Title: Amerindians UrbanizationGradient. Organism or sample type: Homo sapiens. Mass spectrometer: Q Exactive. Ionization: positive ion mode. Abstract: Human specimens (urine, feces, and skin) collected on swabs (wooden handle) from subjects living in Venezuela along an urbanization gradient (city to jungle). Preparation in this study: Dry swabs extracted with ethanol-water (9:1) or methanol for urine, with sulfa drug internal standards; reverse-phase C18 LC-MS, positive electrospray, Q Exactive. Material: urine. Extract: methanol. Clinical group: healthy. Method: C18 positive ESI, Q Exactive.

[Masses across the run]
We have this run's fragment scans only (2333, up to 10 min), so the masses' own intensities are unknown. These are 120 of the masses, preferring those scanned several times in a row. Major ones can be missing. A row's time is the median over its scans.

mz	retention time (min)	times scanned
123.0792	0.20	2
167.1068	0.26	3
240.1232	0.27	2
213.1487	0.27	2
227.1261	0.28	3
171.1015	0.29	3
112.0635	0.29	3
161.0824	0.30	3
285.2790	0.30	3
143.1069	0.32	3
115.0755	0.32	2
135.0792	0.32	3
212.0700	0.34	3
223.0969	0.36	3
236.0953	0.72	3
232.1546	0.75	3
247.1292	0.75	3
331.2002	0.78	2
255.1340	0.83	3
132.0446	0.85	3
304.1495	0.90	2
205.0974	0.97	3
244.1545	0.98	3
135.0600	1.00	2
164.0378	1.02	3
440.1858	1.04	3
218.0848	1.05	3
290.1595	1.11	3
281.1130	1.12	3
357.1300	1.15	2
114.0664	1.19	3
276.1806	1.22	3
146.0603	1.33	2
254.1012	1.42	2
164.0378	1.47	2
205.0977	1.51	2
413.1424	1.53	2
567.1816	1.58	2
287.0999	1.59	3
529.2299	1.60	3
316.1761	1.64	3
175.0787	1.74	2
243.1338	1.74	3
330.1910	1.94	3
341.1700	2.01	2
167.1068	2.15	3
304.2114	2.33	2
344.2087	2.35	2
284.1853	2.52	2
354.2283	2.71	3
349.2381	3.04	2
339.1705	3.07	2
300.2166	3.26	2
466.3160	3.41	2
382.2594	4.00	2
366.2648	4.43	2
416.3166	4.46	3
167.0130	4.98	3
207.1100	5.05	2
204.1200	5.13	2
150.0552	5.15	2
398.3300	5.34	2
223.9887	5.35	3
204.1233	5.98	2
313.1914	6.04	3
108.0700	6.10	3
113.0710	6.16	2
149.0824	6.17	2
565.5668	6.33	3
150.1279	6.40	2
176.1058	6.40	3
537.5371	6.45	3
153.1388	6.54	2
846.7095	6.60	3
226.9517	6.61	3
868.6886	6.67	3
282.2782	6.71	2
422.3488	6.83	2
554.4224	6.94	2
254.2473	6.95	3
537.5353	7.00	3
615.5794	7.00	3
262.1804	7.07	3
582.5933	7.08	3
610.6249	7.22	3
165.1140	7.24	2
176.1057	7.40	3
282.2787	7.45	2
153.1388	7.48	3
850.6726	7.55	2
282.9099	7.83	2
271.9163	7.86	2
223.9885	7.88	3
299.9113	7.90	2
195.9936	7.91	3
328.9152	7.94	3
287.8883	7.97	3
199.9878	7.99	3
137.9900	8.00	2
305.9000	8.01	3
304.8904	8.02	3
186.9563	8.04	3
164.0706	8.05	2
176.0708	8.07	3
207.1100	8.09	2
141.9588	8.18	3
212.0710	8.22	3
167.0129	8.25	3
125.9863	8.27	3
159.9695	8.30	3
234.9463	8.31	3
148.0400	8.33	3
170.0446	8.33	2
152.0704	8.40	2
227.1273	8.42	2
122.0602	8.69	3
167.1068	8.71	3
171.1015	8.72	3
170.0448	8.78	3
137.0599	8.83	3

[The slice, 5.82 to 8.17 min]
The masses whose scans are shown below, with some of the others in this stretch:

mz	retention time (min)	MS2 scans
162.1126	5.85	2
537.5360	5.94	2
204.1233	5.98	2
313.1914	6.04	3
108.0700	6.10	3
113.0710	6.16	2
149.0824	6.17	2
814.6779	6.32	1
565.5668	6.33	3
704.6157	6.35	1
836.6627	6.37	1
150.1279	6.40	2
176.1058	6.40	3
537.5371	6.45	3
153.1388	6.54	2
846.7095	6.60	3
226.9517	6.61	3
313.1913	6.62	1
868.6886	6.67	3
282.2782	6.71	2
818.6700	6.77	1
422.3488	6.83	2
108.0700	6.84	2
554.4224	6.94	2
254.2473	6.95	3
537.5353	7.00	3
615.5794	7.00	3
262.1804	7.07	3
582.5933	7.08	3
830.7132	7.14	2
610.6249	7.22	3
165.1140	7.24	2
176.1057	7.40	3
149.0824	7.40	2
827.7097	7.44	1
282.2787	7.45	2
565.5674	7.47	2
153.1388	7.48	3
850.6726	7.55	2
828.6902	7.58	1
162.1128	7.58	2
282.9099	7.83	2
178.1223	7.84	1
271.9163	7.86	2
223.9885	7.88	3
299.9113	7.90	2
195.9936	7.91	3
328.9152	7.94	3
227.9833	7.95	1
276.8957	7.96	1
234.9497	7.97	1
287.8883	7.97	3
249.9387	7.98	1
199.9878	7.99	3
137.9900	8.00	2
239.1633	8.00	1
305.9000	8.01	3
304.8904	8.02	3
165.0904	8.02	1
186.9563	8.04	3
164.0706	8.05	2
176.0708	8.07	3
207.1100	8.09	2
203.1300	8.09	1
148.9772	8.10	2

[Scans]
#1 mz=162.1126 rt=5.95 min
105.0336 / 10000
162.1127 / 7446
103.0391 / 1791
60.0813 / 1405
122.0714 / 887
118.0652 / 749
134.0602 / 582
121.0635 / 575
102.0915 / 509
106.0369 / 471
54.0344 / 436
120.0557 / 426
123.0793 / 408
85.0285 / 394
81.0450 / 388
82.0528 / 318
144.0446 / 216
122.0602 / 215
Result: The ion is C7H16NO3+.

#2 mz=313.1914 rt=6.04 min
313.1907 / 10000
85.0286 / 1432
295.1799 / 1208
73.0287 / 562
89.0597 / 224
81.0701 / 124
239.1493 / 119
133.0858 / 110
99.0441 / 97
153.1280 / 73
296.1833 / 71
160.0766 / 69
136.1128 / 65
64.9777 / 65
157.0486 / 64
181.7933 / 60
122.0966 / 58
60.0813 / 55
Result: The ion is C19H25N2O2+.
Assigned peaks:
- 313.1907 C19H25N2O2+ (precursor)
- 295.1799 C19H23N2O+
- 160.0766 C10H10NO+
- 153.1280 C10H17O+
- 136.1128 C9H14N+
- 122.0966 C8H12N+
- 99.0441 C5H7O2+
- 85.0286 C4H5O2+
- 81.0701 C6H9+
- 73.0287 C3H5O2+

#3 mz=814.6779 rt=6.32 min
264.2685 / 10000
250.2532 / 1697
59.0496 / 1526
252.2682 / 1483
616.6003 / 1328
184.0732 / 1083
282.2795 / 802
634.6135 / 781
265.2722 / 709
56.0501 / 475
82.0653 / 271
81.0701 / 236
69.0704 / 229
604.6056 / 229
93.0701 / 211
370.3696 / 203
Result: Ion C47H92NO9+, likely [M+H]+ of C47H91NO9; structure open. Class: Sphingolipids.
Assigned peaks:
- 634.6135 C41H80NO3+
- 616.6003 C41H78NO2+
- 282.2795 C18H36NO+
- 264.2685 C18H34N+
- 252.2682 C17H34N+
- 250.2532 C17H32N+
- 59.0496 C3H7O+
- 56.0501 C3H6N+

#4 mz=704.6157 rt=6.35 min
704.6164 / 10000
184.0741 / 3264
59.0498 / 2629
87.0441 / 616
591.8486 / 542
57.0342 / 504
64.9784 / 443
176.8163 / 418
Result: Ranked ion formulas (unconfirmed): C44H82NO5+ 0.11. Low-mass fragments fit 87.0441 C4H7O2+, 59.0498 C3H7O+, 57.0342 C3H5O+.

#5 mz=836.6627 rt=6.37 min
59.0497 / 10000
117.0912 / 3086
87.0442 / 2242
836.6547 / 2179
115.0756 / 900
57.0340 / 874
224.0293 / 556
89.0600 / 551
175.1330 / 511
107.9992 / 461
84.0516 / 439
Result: Comes out with scan 3, and the two masses fit one molecule, C47H91NO9, as [M+H]+ there and [M+Na]+ here. Probably HexCer 41:1;O3, C47H91NO9, as [M+Na]+. This ion alone may not settle the call.
Assigned peaks:
- 836.6547 C47H91NNaO9+ (precursor)
- 175.1330 C9H19O3+
- 117.0912 C6H13O2+
- 115.0756 C6H11O2+
- 87.0442 C4H7O2+
- 59.0497 C3H7O+
- 57.0340 C3H5O+

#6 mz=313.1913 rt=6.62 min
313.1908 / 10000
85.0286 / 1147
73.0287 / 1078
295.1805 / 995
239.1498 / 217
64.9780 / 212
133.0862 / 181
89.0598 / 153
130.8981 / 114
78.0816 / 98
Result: The ion is C19H25N2O2+.
Assigned peaks:
- 313.1908 C19H25N2O2+ (precursor)
- 295.1805 C19H23N2O+
- 85.0286 C4H5O2+
- 73.0287 C3H5O2+

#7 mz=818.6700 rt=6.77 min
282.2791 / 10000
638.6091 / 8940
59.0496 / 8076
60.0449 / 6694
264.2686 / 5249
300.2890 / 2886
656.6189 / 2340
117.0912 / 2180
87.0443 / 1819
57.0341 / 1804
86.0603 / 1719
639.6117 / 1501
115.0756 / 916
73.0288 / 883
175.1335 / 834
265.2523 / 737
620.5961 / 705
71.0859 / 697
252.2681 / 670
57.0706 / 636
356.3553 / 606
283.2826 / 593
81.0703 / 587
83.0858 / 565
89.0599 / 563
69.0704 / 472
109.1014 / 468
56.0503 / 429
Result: Ion C46H92NO10+, likely [M+H]+ of C46H91NO10; structure open.
Assigned peaks:
- 656.6189 C40H82NO5+
- 638.6091 C40H80NO4+
- 620.5961 C40H78NO3+
- 300.2890 C18H38NO2+
- 282.2791 C18H36NO+
- 265.2523 C18H33O+
- 264.2686 C18H34N+
- 252.2681 C17H34N+
- 175.1335 C9H19O3+
- 117.0912 C6H13O2+
- 115.0756 C6H11O2+
- 109.1014 C8H13+
- 87.0443 C4H7O2+
- 86.0603 C4H8NO+
- 83.0858 C6H11+
- 81.0703 C6H9+
- 73.0288 C3H5O2+
- 71.0859 C5H11+
- 69.0704 C5H9+
- 60.0449 C2H6NO+
- 59.0496 C3H7O+
- 57.0706 C4H9+
- 57.0341 C3H5O+
- 56.0503 C3H6N+

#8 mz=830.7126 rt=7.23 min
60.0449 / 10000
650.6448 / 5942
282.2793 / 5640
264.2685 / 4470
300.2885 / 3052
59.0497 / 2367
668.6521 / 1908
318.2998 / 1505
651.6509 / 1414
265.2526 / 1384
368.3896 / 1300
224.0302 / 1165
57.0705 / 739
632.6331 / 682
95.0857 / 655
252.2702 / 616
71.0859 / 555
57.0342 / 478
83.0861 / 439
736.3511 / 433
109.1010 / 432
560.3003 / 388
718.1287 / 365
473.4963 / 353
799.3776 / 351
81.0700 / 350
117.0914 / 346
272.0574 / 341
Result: Ion C48H96NO9+, likely [M+H]+ of C48H95NO9; structure open.
Assigned peaks:
- 668.6521 C42H86NO4+
- 650.6448 C42H84NO3+
- 632.6331 C42H82NO2+
- 368.3896 C24H50NO+
- 318.2998 C18H40NO3+
- 300.2885 C18H38NO2+
- 282.2793 C18H36NO+
- 265.2526 C18H33O+
- 264.2685 C18H34N+
- 252.2702 C17H34N+
- 109.1010 C8H13+
- 95.0857 C7H11+
- 83.0861 C6H11+
- 71.0859 C5H11+
- 60.0449 C2H6NO+
- 59.0497 C3H7O+
- 57.0705 C4H9+
- 57.0342 C3H5O+

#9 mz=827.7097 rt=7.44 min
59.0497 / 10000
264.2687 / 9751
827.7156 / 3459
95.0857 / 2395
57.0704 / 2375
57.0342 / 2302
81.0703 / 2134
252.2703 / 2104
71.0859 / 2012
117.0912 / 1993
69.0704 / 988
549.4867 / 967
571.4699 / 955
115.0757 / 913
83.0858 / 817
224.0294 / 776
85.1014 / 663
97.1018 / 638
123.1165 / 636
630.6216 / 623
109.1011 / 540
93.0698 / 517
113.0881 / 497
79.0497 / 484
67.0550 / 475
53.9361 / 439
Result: A weak lead: HexCer 42:2;O2, C48H91NO8, [M+NH4]+.
Assigned peaks:
- 827.7156 C48H95N2O8+ (precursor)
- 630.6216 C42H80NO2+
- 571.4699 C32H63N2O6+
- 264.2687 C18H34N+
- 252.2703 C17H34N+
- 123.1165 C9H15+
- 117.0912 C6H13O2+
- 115.0757 C6H11O2+
- 109.1011 C8H13+
- 97.1018 C7H13+
- 95.0857 C7H11+
- 93.0698 C7H9+
- 85.1014 C6H13+
- 83.0858 C6H11+
- 81.0703 C6H9+
- 71.0859 C5H11+
- 69.0704 C5H9+
- 67.0550 C5H7+
- 59.0497 C3H7O+
- 57.0704 C4H9+
- 57.0342 C3H5O+

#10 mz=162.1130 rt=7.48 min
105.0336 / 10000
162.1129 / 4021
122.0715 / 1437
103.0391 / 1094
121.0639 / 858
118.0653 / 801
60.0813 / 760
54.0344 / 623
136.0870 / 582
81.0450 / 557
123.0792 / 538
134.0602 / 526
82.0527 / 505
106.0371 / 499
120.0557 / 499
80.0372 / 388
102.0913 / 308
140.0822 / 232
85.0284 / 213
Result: The ion is C7H16NO3+. Some main peaks are unassigned, so the spectrum may be mixed.

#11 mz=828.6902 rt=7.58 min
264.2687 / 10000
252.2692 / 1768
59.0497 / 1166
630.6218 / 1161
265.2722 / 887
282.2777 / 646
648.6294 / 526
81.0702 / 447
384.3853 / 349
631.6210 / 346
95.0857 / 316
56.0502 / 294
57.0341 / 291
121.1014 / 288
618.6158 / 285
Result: [M+H]+ of HexCer 42:1;O3, C48H93NO9.
Assigned peaks:
- 648.6294 C42H82NO3+
- 630.6218 C42H80NO2+
- 264.2687 C18H34N+
- 252.2692 C17H34N+
- 81.0702 C6H9+
- 59.0497 C3H7O+

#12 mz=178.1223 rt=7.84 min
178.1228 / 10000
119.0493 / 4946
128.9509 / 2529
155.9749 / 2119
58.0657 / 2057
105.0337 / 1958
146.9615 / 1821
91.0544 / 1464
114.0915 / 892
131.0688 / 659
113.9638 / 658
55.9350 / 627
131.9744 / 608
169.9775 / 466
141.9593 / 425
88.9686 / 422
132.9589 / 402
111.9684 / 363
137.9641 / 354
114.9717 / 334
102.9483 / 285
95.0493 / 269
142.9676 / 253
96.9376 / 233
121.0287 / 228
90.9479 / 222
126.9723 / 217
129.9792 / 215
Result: Tentatively trimethyl(phenacyl)azanium, C[N+](C)(C)CC(=O)c1ccccc1 (C11H16NO, [M]+).
Assigned peaks:
- 178.1228 C11H16NO+ (precursor)
- 119.0493 C8H7O+
- 114.0915 C6H12NO+
- 105.0337 C7H5O+
- 95.0493 C6H7O+
- 91.0544 C7H7+
- 58.0657 C3H8N+
Chance of each structure for C11H16NO [M]+:
- 0.70 trimethyl(phenacyl)azanium, C[N+](C)(C)CC(=O)c1ccccc1
- 0.30 none of these

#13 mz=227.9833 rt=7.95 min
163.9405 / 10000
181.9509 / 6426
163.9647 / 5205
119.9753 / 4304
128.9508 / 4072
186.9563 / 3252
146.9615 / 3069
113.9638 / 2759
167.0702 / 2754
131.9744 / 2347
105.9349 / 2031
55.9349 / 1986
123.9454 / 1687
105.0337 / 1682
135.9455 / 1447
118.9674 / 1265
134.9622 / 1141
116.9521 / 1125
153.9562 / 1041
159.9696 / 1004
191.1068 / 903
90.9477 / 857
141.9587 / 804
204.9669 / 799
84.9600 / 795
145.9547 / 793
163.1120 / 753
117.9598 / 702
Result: Reads as inorganic or metal-containing ion.

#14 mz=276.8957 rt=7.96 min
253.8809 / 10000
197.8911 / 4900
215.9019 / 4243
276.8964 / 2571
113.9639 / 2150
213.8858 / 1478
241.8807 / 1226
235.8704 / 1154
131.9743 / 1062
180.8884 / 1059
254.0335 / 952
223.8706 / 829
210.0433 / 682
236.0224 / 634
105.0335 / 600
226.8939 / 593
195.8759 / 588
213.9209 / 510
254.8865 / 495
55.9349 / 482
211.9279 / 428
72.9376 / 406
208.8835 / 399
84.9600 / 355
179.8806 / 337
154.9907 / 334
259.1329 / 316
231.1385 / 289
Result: Reads as inorganic or metal-containing ion.

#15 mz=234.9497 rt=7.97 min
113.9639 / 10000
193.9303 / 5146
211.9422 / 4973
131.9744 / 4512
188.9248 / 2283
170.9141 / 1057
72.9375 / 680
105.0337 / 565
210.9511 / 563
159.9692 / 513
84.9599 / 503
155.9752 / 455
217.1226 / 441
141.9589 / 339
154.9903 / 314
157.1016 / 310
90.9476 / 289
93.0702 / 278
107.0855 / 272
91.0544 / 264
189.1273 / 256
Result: Reads as inorganic or metal-containing ion.

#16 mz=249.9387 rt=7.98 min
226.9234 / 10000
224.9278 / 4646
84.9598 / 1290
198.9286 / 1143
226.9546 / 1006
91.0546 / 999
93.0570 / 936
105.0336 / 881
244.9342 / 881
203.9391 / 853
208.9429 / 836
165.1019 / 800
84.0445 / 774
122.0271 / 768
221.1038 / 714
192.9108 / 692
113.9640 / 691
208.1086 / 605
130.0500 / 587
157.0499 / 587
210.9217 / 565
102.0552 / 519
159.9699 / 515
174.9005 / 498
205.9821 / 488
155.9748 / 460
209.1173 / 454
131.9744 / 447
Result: Reads as inorganic or metal-containing ion.

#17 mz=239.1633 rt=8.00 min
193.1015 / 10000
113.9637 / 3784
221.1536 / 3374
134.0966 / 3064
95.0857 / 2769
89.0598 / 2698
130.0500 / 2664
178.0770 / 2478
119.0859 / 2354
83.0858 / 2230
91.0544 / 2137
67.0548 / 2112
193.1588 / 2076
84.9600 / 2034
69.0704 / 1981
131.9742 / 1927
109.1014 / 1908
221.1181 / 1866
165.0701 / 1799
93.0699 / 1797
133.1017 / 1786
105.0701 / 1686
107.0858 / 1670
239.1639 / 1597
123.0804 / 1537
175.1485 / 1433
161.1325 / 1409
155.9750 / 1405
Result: The ion is C14H23O3+.
Assigned peaks:
- 239.1639 C14H23O3+ (precursor)
- 221.1536 C14H21O2+
- 193.1588 C13H21O+
- 175.1485 C13H19+
- 161.1325 C12H17+
- 133.1017 C10H13+
- 123.0804 C8H11O+
- 119.0859 C9H11+
- 109.1014 C8H13+
- 107.0858 C8H11+
- 105.0701 C8H9+
- 95.0857 C7H11+
- 93.0699 C7H9+
- 91.0544 C7H7+
- 83.0858 C6H11+
- 69.0704 C5H9+
- 67.0548 C5H7+

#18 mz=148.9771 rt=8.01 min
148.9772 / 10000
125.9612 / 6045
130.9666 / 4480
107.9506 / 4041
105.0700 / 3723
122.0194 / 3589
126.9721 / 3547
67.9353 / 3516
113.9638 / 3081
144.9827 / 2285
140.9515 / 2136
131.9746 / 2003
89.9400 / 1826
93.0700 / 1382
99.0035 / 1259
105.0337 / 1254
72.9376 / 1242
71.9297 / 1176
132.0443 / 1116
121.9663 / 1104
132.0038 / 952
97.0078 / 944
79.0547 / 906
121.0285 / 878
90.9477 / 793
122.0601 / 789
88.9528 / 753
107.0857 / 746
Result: Reads as inorganic or metal-containing ion.

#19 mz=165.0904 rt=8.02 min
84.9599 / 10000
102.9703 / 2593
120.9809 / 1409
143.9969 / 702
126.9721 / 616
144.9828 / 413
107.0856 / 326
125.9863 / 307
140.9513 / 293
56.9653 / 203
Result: Best ion formula, uncertain: C10H13O2+. This spectrum alone may not be enough to confirm it. Some main peaks are unassigned, so the spectrum may be mixed.

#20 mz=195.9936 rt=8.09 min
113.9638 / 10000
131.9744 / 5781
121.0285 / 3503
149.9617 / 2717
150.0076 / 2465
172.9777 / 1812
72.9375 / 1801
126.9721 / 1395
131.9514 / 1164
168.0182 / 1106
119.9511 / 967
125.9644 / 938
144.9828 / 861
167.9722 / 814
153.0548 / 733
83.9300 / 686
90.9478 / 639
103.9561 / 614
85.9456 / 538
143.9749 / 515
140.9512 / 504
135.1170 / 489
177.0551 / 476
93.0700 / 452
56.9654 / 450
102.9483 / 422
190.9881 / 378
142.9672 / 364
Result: Reads as inorganic or metal-containing ion.

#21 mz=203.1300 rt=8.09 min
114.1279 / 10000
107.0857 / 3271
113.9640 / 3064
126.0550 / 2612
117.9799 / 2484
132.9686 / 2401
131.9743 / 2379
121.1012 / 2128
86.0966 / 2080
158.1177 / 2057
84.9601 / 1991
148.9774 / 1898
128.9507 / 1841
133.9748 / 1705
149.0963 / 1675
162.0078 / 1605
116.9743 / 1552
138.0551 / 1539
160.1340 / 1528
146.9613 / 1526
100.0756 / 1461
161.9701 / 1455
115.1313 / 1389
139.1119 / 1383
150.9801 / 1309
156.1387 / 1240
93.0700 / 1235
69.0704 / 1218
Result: Low-mass fragments fit 114.1279 C7H16N+, 86.0966 C5H12N+, 69.0704 C5H9+. Possible markers: 86.0966 (leucine or isoleucine immonium).

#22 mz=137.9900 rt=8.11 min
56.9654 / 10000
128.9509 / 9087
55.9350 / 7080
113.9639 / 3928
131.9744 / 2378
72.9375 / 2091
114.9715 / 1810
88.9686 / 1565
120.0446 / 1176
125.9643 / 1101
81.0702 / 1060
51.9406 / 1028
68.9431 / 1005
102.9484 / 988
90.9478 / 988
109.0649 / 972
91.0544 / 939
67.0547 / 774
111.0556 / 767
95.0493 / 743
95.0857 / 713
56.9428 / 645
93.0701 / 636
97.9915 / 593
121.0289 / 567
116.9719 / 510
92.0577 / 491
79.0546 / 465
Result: Reads as inorganic or metal-containing ion.

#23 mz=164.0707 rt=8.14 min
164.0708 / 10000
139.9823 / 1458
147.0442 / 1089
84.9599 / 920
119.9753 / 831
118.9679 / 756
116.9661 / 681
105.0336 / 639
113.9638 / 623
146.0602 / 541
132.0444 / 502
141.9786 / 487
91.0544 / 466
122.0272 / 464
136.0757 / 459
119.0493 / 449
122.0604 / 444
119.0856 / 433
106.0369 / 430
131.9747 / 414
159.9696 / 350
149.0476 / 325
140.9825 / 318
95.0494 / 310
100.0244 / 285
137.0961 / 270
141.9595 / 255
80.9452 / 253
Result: Ion C9H10NO2+, likely [M+H]+ of C9H9NO2; structure open.

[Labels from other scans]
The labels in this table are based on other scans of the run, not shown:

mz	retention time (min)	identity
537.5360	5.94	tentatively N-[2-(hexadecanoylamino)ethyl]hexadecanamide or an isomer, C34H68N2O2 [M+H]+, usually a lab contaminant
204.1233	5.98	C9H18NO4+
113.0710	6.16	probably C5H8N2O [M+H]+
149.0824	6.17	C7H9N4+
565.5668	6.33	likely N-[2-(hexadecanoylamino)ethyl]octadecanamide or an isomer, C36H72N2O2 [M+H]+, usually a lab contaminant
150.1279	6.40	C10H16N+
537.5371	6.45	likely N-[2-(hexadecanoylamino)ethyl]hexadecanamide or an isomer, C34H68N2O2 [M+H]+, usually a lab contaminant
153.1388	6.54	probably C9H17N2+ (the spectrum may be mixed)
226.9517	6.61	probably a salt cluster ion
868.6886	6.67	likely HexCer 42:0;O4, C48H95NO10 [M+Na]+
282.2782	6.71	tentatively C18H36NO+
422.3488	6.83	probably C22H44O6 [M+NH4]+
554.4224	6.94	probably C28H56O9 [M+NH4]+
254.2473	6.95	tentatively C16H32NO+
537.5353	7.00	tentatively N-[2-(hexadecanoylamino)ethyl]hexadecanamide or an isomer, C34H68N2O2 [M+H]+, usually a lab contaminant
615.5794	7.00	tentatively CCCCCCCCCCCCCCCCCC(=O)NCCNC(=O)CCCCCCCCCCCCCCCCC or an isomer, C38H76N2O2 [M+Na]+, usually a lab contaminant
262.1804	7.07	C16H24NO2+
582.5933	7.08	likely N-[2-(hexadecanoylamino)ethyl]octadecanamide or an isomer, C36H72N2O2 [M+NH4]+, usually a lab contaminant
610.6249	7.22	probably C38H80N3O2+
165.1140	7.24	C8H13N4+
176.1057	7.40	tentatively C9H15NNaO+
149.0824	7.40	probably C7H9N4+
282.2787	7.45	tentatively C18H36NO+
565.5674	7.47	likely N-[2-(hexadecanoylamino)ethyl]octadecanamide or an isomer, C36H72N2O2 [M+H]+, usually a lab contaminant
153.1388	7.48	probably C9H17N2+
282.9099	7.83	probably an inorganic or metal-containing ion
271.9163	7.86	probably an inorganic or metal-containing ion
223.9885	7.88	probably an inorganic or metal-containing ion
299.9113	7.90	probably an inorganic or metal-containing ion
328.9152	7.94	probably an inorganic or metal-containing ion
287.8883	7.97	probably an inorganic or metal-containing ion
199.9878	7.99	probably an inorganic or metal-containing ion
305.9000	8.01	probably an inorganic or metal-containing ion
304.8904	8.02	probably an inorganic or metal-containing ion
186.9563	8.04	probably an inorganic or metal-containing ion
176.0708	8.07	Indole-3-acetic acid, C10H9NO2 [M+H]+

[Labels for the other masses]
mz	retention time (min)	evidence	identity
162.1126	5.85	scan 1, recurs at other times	probably C7H16NO3+ (perhaps background, or a peak's tail)
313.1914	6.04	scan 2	C19H25N2O2+
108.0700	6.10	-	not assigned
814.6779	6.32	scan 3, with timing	probably [M+H]+ of the molecule that gives 836.6627 (likely HexCer 41:1;O3)
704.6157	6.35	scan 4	not assigned
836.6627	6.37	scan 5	likely HexCer 41:1;O3, C47H91NO9 [M+Na]+
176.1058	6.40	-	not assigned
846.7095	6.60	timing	probably [M+H]+ of the molecule that gives 868.6886 (likely HexCer 42:0;O4)
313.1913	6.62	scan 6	C19H25N2O2+
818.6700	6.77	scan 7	probably C46H91NO10 [M+H]+
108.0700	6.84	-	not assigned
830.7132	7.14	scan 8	probably C48H95NO9 [M+H]+
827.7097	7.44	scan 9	tentatively HexCer 42:2;O2, C48H91NO8 [M+NH4]+
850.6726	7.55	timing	probably [M+Na]+ of the molecule that gives 828.6902 (HexCer 42:1;O3)
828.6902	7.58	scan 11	HexCer 42:1;O3, C48H93NO9 [M+H]+
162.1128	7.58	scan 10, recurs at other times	probably C7H16NO3+ (the spectrum may be mixed) (perhaps background, or a peak's tail)
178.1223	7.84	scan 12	tentatively trimethyl(phenacyl)azanium, C11H16NO [M]+
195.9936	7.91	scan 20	probably an inorganic or metal-containing ion
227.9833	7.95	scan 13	probably an inorganic or metal-containing ion
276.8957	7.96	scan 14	probably an inorganic or metal-containing ion
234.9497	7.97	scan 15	probably an inorganic or metal-containing ion
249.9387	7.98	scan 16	probably an inorganic or metal-containing ion
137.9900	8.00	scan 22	probably an inorganic or metal-containing ion
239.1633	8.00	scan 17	C14H23O3+
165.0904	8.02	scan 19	tentatively C10H13O2+ (the spectrum may be mixed)
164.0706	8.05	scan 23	probably C9H9NO2 [M+H]+
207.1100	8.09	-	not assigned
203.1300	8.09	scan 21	not assigned
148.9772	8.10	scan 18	probably an inorganic or metal-containing ion

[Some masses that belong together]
- At 6.37 min, 2 masses probably come from one molecule, likely HexCer 41:1;O3 (C47H91NO9): 836.6627 [M+Na]+ and 814.6779 [M+H]+.
- At 6.67 min, 2 masses probably come from one molecule, likely HexCer 42:0;O4 (C48H95NO10): 868.6886 [M+Na]+ and 846.7095 [M+H]+.
- At 7.58 min, 2 masses probably come from one molecule, HexCer 42:1;O3 (C48H93NO9): 828.6902 [M+H]+ and 850.6726 [M+Na]+.